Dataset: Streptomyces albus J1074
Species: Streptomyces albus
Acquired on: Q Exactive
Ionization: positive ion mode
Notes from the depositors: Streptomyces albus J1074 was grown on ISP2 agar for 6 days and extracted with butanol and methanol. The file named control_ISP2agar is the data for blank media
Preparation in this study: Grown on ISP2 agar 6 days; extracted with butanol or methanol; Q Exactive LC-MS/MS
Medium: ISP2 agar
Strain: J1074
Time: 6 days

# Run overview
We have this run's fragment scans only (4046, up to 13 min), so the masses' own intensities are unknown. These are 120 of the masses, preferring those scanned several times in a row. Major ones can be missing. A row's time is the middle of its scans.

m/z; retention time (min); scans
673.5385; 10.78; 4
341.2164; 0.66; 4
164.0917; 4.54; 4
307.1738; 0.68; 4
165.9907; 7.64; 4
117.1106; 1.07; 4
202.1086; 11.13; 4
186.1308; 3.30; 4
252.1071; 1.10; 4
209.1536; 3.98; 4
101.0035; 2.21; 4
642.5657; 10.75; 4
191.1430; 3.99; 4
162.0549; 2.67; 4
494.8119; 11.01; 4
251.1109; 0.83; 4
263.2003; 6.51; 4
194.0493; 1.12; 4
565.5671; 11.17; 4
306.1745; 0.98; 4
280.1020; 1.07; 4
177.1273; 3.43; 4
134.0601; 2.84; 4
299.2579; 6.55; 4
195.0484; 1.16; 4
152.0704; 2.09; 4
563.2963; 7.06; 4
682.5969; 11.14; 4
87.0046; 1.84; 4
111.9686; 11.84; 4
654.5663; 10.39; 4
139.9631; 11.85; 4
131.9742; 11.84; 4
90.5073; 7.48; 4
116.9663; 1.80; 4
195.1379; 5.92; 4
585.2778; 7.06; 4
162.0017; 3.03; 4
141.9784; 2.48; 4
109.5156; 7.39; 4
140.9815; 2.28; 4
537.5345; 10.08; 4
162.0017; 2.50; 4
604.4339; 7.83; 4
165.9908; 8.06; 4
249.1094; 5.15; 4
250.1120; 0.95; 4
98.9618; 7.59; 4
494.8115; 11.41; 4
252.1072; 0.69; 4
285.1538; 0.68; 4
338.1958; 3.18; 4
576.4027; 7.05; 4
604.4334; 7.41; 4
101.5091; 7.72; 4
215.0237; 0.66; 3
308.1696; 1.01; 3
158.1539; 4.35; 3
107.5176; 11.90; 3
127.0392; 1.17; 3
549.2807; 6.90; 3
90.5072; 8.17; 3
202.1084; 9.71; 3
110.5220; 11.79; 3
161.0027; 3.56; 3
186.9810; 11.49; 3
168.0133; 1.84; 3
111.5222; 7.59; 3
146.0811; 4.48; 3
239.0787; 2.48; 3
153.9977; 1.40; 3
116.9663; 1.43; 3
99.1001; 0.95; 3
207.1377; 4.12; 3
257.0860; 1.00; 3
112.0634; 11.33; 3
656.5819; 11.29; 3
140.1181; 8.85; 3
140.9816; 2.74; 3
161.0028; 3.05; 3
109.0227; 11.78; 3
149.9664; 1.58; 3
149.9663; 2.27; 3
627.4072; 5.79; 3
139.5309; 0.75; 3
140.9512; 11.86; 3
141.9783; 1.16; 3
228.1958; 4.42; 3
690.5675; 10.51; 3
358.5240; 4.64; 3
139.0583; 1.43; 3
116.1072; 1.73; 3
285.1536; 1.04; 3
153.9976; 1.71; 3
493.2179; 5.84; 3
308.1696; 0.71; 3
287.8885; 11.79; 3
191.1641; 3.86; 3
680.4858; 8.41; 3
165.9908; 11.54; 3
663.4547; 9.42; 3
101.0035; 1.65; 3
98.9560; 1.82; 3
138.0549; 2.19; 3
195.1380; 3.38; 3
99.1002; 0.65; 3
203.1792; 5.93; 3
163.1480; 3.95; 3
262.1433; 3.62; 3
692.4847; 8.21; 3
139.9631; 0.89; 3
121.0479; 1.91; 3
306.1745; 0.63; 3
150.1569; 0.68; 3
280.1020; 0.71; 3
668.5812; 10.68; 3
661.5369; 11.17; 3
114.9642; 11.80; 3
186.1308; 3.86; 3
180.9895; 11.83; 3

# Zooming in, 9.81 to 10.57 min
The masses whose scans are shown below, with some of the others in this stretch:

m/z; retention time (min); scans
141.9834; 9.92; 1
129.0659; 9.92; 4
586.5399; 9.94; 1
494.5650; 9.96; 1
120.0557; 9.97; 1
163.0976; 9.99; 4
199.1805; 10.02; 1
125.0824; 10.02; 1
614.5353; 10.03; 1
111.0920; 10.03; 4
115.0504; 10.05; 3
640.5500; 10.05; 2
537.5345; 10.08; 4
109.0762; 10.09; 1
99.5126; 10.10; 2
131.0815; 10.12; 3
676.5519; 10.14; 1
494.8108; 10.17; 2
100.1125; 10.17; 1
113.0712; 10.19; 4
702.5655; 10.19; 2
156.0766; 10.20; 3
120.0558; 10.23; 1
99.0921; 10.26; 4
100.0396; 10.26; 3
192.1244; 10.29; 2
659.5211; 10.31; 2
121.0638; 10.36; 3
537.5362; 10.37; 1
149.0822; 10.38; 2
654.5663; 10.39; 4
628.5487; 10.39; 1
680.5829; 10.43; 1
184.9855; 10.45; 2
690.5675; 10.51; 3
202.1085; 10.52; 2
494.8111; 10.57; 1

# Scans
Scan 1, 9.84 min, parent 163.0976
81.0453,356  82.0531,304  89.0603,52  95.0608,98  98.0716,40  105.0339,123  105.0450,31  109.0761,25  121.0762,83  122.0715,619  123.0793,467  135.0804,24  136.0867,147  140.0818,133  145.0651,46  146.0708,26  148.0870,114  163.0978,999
Ion formula C8H11N4+; adduct and structure open. Confidence 1.00.
Peak assignments: 81.0453 C4H5N2+; 95.0608 C5H7N2+; 98.0716 C4H8N3+; 105.0450 C6H5N2+; 109.0761 C6H9N2+; 121.0762 C7H9N2+; 122.0715 C6H8N3+; 123.0793 C6H9N3+•; 136.0867 C7H10N3+; 146.0708 C8H8N3+; 163.0978 precursor

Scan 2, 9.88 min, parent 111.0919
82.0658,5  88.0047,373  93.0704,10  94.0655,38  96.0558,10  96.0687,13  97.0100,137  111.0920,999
Tentative composition C6H11N2+. A better scan would help confirm this.

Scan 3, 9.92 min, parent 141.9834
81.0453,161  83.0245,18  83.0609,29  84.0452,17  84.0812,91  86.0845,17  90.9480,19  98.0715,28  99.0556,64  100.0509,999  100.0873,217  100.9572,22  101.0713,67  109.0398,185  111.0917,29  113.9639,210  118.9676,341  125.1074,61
Unknown.

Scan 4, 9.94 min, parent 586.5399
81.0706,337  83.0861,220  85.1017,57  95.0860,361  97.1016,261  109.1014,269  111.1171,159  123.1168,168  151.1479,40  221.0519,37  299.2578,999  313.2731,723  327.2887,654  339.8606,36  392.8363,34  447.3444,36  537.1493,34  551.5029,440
DG 32:0, C35H68O5, [M+NH4]+; diacylglycerol by its class-specific fragments. Sum composition; the individual chains are not resolved.
Peak assignments: 81.0706 C6H9+; 83.0861 C6H11+; 85.1017 C6H13+; 95.0860 C7H11+; 97.1016 C7H13+; 109.1014 C8H13+; 111.1171 C8H15+; 123.1168 C9H15+; 151.1479 C11H19+; 299.2578 C18H35O3+; 313.2731 C19H37O3+; 551.5029 C35H67O4+

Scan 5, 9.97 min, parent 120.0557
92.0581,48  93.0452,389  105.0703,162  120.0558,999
C6H6N3+; most likely C6H5N3 as [M+H]+. No structure assigned. Confidence 0.86.
Peak assignments: 93.0452 C5H5N2+; 120.0558 precursor
Chance of each structure for C6H5N3 [M+H]+: 1H-imidazo[4,5-b]pyridine, c1cnc2nc[nH]c2c1, p=5%; 7H-pyrrolo[2,3-d]pyrimidine, c1ncc2cc[nH]c2n1, p=4%; Pyrazolopyrimidine, c1cnc2ccnn2c1, p=3%; other, p=88%

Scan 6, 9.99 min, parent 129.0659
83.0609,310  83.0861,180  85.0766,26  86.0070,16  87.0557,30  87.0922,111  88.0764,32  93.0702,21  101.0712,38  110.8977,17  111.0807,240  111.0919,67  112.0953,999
Tentative composition C5H9N2O2+. Some main peaks are unassigned, so the spectrum may be mixed.

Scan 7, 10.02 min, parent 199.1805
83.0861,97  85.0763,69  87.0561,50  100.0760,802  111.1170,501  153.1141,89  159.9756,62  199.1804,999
Formula candidates: C11H23N2O+ 0.87. Top candidate: [M+H]+ of C11H22N2O. Assuming C11H23N2O+: fragments: 111.1170 C8H15+, 100.0760 C5H10NO+, 87.0561 C3H7N2O+, 85.0763 C4H9N2+, 83.0861 C6H11+.

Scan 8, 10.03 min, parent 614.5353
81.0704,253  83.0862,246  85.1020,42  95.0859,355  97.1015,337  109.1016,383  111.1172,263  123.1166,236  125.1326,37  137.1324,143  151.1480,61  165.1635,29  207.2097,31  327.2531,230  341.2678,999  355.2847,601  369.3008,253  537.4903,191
Ion formula C36H72NO6+; adduct and structure open. Confidence 0.98. Class: Glycerolipids.
Peak assignments: 81.0704 C6H9+; 83.0862 C6H11+; 85.1020 C6H13+; 95.0859 C7H11+; 97.1015 C7H13+; 109.1016 C8H13+; 111.1172 C8H15+; 123.1166 C9H15+; 137.1324 C10H17+; 151.1480 C11H19+; 327.2531 C19H35O4+; 355.2847 C21H39O4+; 369.3008 C22H41O4+; 537.4903 C34H65O4+

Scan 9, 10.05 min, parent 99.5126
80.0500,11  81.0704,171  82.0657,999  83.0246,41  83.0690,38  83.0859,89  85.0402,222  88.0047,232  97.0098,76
Not annotated.

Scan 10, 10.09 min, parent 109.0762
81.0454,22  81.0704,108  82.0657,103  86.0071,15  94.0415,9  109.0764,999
C6H9N2+; most likely C6H8N2 as [M+H]+. No structure assigned. Confidence 0.97.
Peak assignments: 81.0454 C4H5N2+; 82.0657 C5H8N+; 109.0764 precursor
Chance of each structure for C6H8N2 [M+H]+: Adiponitrile, N#CCCCCC#N, p=19%; other, p=81%

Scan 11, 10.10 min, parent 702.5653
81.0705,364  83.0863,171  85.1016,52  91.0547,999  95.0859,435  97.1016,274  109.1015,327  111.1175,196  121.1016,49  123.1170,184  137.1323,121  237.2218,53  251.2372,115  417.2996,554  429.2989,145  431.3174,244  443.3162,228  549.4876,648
C43H76NO6+; most likely C43H72O6 as [M+NH4]+. No structure assigned. Confidence 0.74.
Peak assignments: 81.0705 C6H9+; 83.0863 C6H11+; 85.1016 C6H13+; 91.0547 C7H7+; 95.0859 C7H11+; 97.1016 C7H13+; 109.1015 C8H13+; 111.1175 C8H15+; 121.1016 C9H13+; 123.1170 C9H15+; 137.1323 C10H17+; 237.2218 C16H29O+; 251.2372 C17H31O+; 417.2996 C26H41O4+; 431.3174 C27H43O4+; 443.3162 C28H43O4+; 549.4876 C35H65O4+

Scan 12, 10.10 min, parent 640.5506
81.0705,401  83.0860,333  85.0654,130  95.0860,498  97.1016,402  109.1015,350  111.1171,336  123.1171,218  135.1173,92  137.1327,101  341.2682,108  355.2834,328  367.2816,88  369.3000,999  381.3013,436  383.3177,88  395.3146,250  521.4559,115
Tentative composition C38H74NO6+.
Peak assignments: 81.0705 C6H9+; 83.0860 C6H11+; 85.0654 C5H9O+; 95.0860 C7H11+; 97.1016 C7H13+; 109.1015 C8H13+; 111.1171 C8H15+; 123.1171 C9H15+; 135.1173 C10H15+; 137.1327 C10H17+; 341.2682 C20H37O4+; 369.3000 C22H41O4+; 381.3013 C23H41O4+; 383.3177 C23H43O4+; 521.4559 C33H61O4+

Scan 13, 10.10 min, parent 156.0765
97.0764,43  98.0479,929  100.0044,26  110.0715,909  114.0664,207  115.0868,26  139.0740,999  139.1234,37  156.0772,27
C6H10N3O2+; most likely C6H9N3O2 as [M+H]+. No structure assigned. Confidence 0.84.
Peak assignments: 97.0764 C5H9N2+; 110.0715 C5H8N3+; 114.0664 C4H8N3O+; 139.0740 C6H9N3O+•; 156.0772 precursor
Chance of each structure for C6H9N3O2 [M+H]+: 1-hydroxy-4-methoxy-6-methylpyrimidin-2-imine, COc1cc(C)n(O)c(=N)n1, p=10%; other, p=90%

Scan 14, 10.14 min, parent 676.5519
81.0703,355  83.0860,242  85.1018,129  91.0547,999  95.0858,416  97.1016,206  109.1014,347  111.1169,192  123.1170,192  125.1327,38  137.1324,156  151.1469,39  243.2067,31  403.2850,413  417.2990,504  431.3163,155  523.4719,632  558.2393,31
C41H74NO6+; most likely C41H70O6 as [M+NH4]+. No structure assigned. Confidence 0.97. Class: Glycerolipids.
Peak assignments: 81.0703 C6H9+; 83.0860 C6H11+; 85.1018 C6H13+; 91.0547 C7H7+; 95.0858 C7H11+; 97.1016 C7H13+; 109.1014 C8H13+; 111.1169 C8H15+; 123.1170 C9H15+; 137.1324 C10H17+; 403.2850 C25H39O4+; 431.3163 C27H43O4+; 523.4719 C33H63O4+

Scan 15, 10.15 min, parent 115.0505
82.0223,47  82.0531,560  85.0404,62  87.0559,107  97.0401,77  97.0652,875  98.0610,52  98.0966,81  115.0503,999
C4H7N2O2+; most likely C4H6N2O2 as [M+H]+. No structure assigned.

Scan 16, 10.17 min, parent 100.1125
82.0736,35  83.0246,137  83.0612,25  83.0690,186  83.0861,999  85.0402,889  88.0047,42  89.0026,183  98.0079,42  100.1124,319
Tentative composition C6H14N+.

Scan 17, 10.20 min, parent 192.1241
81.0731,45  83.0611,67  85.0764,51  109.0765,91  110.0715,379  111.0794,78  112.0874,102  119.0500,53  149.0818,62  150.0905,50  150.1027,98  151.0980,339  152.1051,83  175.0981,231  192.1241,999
Ion formula C9H14N5+; adduct and structure open. Confidence 1.00.
Peak assignments: 83.0611 C4H7N2+; 85.0764 C4H9N2+; 109.0765 C6H9N2+; 110.0715 C5H8N3+; 112.0874 C5H10N3+; 149.0818 C7H9N4+; 150.0905 C7H10N4+•; 150.1027 C8H12N3+; 151.0980 C7H11N4+; 152.1051 C7H12N4+•; 175.0981 C9H11N4+; 192.1241 precursor

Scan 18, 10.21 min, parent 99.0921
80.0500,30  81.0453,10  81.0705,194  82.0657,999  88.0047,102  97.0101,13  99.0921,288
Tentative composition C5H11N2+. Confidence 0.67.
Peak assignments: 82.0657 C5H8N+; 99.0921 precursor

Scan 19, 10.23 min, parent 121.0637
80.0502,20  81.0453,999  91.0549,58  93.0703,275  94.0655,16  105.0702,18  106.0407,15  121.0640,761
Low-mass fragments fit 93.0703 C7H9+, 91.0549 C7H7+, 81.0453 C4H5N2+.

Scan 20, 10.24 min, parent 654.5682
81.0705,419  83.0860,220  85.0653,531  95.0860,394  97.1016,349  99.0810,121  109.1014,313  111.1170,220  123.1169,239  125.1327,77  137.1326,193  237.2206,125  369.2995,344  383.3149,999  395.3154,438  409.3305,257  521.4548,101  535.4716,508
Level 3: TG 36:1 | C39H72O6 | [M+NH4]+. Sum composition; the individual chains are not resolved.
Peak assignments: 81.0705 C6H9+; 83.0860 C6H11+; 85.0653 C5H9O+; 95.0860 C7H11+; 97.1016 C7H13+; 99.0810 C6H11O+; 109.1014 C8H13+; 111.1170 C8H15+; 123.1169 C9H15+; 125.1327 C9H17+; 137.1326 C10H17+; 369.2995 C22H41O4+; 383.3149 C23H43O4+; 395.3154 C24H43O4+; 409.3305 C25H45O4+; 535.4716 C34H63O4+

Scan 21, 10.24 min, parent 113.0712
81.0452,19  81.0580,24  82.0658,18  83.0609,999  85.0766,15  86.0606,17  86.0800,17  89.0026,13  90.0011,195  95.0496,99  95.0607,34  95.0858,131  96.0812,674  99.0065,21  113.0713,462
C5H9N2O+; most likely C5H8N2O as [M+H]+. No structure assigned.

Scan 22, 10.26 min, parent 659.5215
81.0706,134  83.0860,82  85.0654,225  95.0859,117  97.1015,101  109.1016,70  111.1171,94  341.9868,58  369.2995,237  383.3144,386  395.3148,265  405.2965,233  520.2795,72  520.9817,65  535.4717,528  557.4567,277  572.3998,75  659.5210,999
Elutes with scan 20, and the two masses fit one molecule, C39H72O6, as [M+NH4]+ there and [M+Na]+ here. The ion is then C39H72NaO6+.
Peak assignments: 81.0706 C6H9+; 83.0860 C6H11+; 85.0654 C5H9O+; 95.0859 C7H11+; 97.1015 C7H13+; 109.1016 C8H13+; 111.1171 C8H15+; 383.3144 C21H44NaO4+; 659.5210 precursor

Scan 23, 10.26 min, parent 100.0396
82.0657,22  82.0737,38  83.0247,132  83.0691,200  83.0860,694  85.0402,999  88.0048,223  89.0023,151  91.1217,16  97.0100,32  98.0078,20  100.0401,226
No confident match or formula.

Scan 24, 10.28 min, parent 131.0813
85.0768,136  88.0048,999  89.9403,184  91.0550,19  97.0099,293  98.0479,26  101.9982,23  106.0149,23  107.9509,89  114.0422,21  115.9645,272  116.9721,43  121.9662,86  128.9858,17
Tentative composition C5H11N2O2+. Some main peaks are unassigned, so the spectrum may be mixed.

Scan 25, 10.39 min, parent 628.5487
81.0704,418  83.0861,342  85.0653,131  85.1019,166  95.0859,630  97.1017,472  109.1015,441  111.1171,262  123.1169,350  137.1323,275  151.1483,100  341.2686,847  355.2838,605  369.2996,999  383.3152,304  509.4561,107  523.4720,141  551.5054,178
Tentative composition C37H74NO6+.
Peak assignments: 81.0704 C6H9+; 83.0861 C6H11+; 85.0653 C5H9O+; 85.1019 C6H13+; 95.0859 C7H11+; 97.1017 C7H13+; 109.1015 C8H13+; 111.1171 C8H15+; 123.1169 C9H15+; 137.1323 C10H17+; 151.1483 C11H19+; 341.2686 C20H37O4+; 355.2838 C21H39O4+; 369.2996 C22H41O4+; 383.3152 C23H43O4+; 509.4561 C32H61O4+; 523.4720 C33H63O4+; 551.5054 C35H67O4+

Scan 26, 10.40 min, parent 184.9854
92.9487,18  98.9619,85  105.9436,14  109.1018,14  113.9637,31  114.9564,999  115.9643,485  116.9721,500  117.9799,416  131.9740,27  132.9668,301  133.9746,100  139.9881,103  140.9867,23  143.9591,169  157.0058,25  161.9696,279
Likely inorganic or metal-containing ion. Confidence 0.80.

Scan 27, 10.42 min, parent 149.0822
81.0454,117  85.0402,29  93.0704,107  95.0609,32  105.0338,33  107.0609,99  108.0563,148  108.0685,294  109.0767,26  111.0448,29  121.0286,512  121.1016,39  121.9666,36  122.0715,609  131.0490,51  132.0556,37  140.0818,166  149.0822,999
C7H9N4+; most likely C7H8N4 as [M+H]+. No structure assigned. Confidence 0.85.
Peak assignments: 81.0454 C4H5N2+; 95.0609 C5H7N2+; 107.0609 C6H7N2+; 108.0563 C5H6N3+; 108.0685 C6H8N2+•; 109.0767 C6H9N2+; 122.0715 C6H8N3+; 132.0556 C7H6N3+; 149.0822 precursor

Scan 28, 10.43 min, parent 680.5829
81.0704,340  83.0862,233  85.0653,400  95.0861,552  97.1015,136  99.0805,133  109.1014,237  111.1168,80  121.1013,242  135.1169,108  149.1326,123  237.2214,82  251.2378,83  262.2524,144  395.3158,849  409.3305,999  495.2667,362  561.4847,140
C41H78NO6+; most likely C41H74O6 as [M+NH4]+. No structure assigned. Confidence 0.93. Class: Glycerolipids.
Peak assignments: 81.0704 C6H9+; 83.0862 C6H11+; 85.0653 C5H9O+; 95.0861 C7H11+; 97.1015 C7H13+; 99.0805 C6H11O+; 109.1014 C8H13+; 111.1168 C8H15+; 121.1013 C9H13+; 135.1169 C10H15+; 149.1326 C11H17+; 237.2214 C16H29O+; 251.2378 C17H31O+; 395.3158 C24H43O4+; 409.3305 C25H45O4+

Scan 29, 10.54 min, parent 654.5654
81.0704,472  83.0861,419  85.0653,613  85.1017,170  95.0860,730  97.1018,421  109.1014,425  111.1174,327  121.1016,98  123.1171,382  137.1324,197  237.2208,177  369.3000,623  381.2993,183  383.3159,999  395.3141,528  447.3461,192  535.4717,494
Tentative composition C39H76NO6+.
Peak assignments: 81.0704 C6H9+; 83.0861 C6H11+; 85.0653 C5H9O+; 85.1017 C6H13+; 95.0860 C7H11+; 97.1018 C7H13+; 109.1014 C8H13+; 111.1174 C8H15+; 121.1016 C9H13+; 123.1171 C9H15+; 137.1324 C10H17+; 237.2208 C16H29O+; 369.3000 C22H41O4+; 381.2993 C23H41O4+; 383.3159 C23H43O4+; 535.4717 C34H63O4+

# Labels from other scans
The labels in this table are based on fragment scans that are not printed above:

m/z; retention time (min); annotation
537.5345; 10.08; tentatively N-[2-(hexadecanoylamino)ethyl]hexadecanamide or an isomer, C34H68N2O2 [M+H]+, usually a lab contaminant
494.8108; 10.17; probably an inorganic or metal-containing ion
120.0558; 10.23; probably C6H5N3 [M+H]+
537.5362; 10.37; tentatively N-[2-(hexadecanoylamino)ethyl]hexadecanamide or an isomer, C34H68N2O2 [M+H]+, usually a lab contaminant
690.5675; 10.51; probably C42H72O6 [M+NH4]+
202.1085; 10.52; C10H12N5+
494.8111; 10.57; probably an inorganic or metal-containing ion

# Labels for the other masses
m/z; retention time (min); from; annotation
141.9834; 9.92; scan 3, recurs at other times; unknown (perhaps background, or a peak's tail)
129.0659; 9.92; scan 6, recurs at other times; tentatively C5H9N2O2+ (the spectrum may be mixed) (perhaps background, or a peak's tail)
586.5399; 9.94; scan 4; DG 32:0, C35H68O5 [M+NH4]+
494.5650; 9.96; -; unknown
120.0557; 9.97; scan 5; probably C6H5N3 [M+H]+
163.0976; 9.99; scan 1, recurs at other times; C8H11N4+ (perhaps background, or a peak's tail)
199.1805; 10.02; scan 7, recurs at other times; unknown (perhaps background, or a peak's tail)
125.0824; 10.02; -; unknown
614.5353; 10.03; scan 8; C36H72NO6+
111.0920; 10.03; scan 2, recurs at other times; tentatively C6H11N2+ (perhaps background, or a peak's tail)
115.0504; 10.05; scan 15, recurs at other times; probably C4H6N2O2 [M+H]+ (perhaps background, or a peak's tail)
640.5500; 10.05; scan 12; tentatively C38H74NO6+
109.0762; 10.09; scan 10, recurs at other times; probably C6H8N2 [M+H]+ (perhaps background, or a peak's tail)
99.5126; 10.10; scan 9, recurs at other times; unknown (perhaps background, or a peak's tail)
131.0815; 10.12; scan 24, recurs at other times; tentatively C5H11N2O2+ (the spectrum may be mixed) (perhaps background, or a peak's tail)
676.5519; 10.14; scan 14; probably C41H70O6 [M+NH4]+
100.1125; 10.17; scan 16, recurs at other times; tentatively C6H14N+ (perhaps background, or a peak's tail)
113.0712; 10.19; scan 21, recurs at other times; probably C5H8N2O [M+H]+ (perhaps background, or a peak's tail)
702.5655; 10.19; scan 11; probably C43H72O6 [M+NH4]+
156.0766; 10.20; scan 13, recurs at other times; probably C6H9N3O2 [M+H]+ (perhaps background, or a peak's tail)
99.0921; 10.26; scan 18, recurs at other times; tentatively C5H11N2+ (perhaps background, or a peak's tail)
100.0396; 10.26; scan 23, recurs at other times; unknown (perhaps background, or a peak's tail)
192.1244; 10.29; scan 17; C9H14N5+
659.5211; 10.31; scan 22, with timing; probably [M+Na]+ of the molecule that gives 654.5663 (TG 36:1)
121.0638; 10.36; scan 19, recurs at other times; unknown (perhaps background, or a peak's tail)
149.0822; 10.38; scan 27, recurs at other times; probably C7H8N4 [M+H]+ (perhaps background, or a peak's tail)
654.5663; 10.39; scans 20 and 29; TG 36:1, C39H72O6 [M+NH4]+
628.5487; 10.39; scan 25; tentatively C37H74NO6+
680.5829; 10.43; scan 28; probably C41H74O6 [M+NH4]+
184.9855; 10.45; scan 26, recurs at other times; probably an inorganic or metal-containing ion (perhaps background, or a peak's tail)

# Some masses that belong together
- At 10.39 min, 2 masses probably come from one molecule, TG 36:1 (C39H72O6): 654.5663 [M+NH4]+ and 659.5211 [M+Na]+.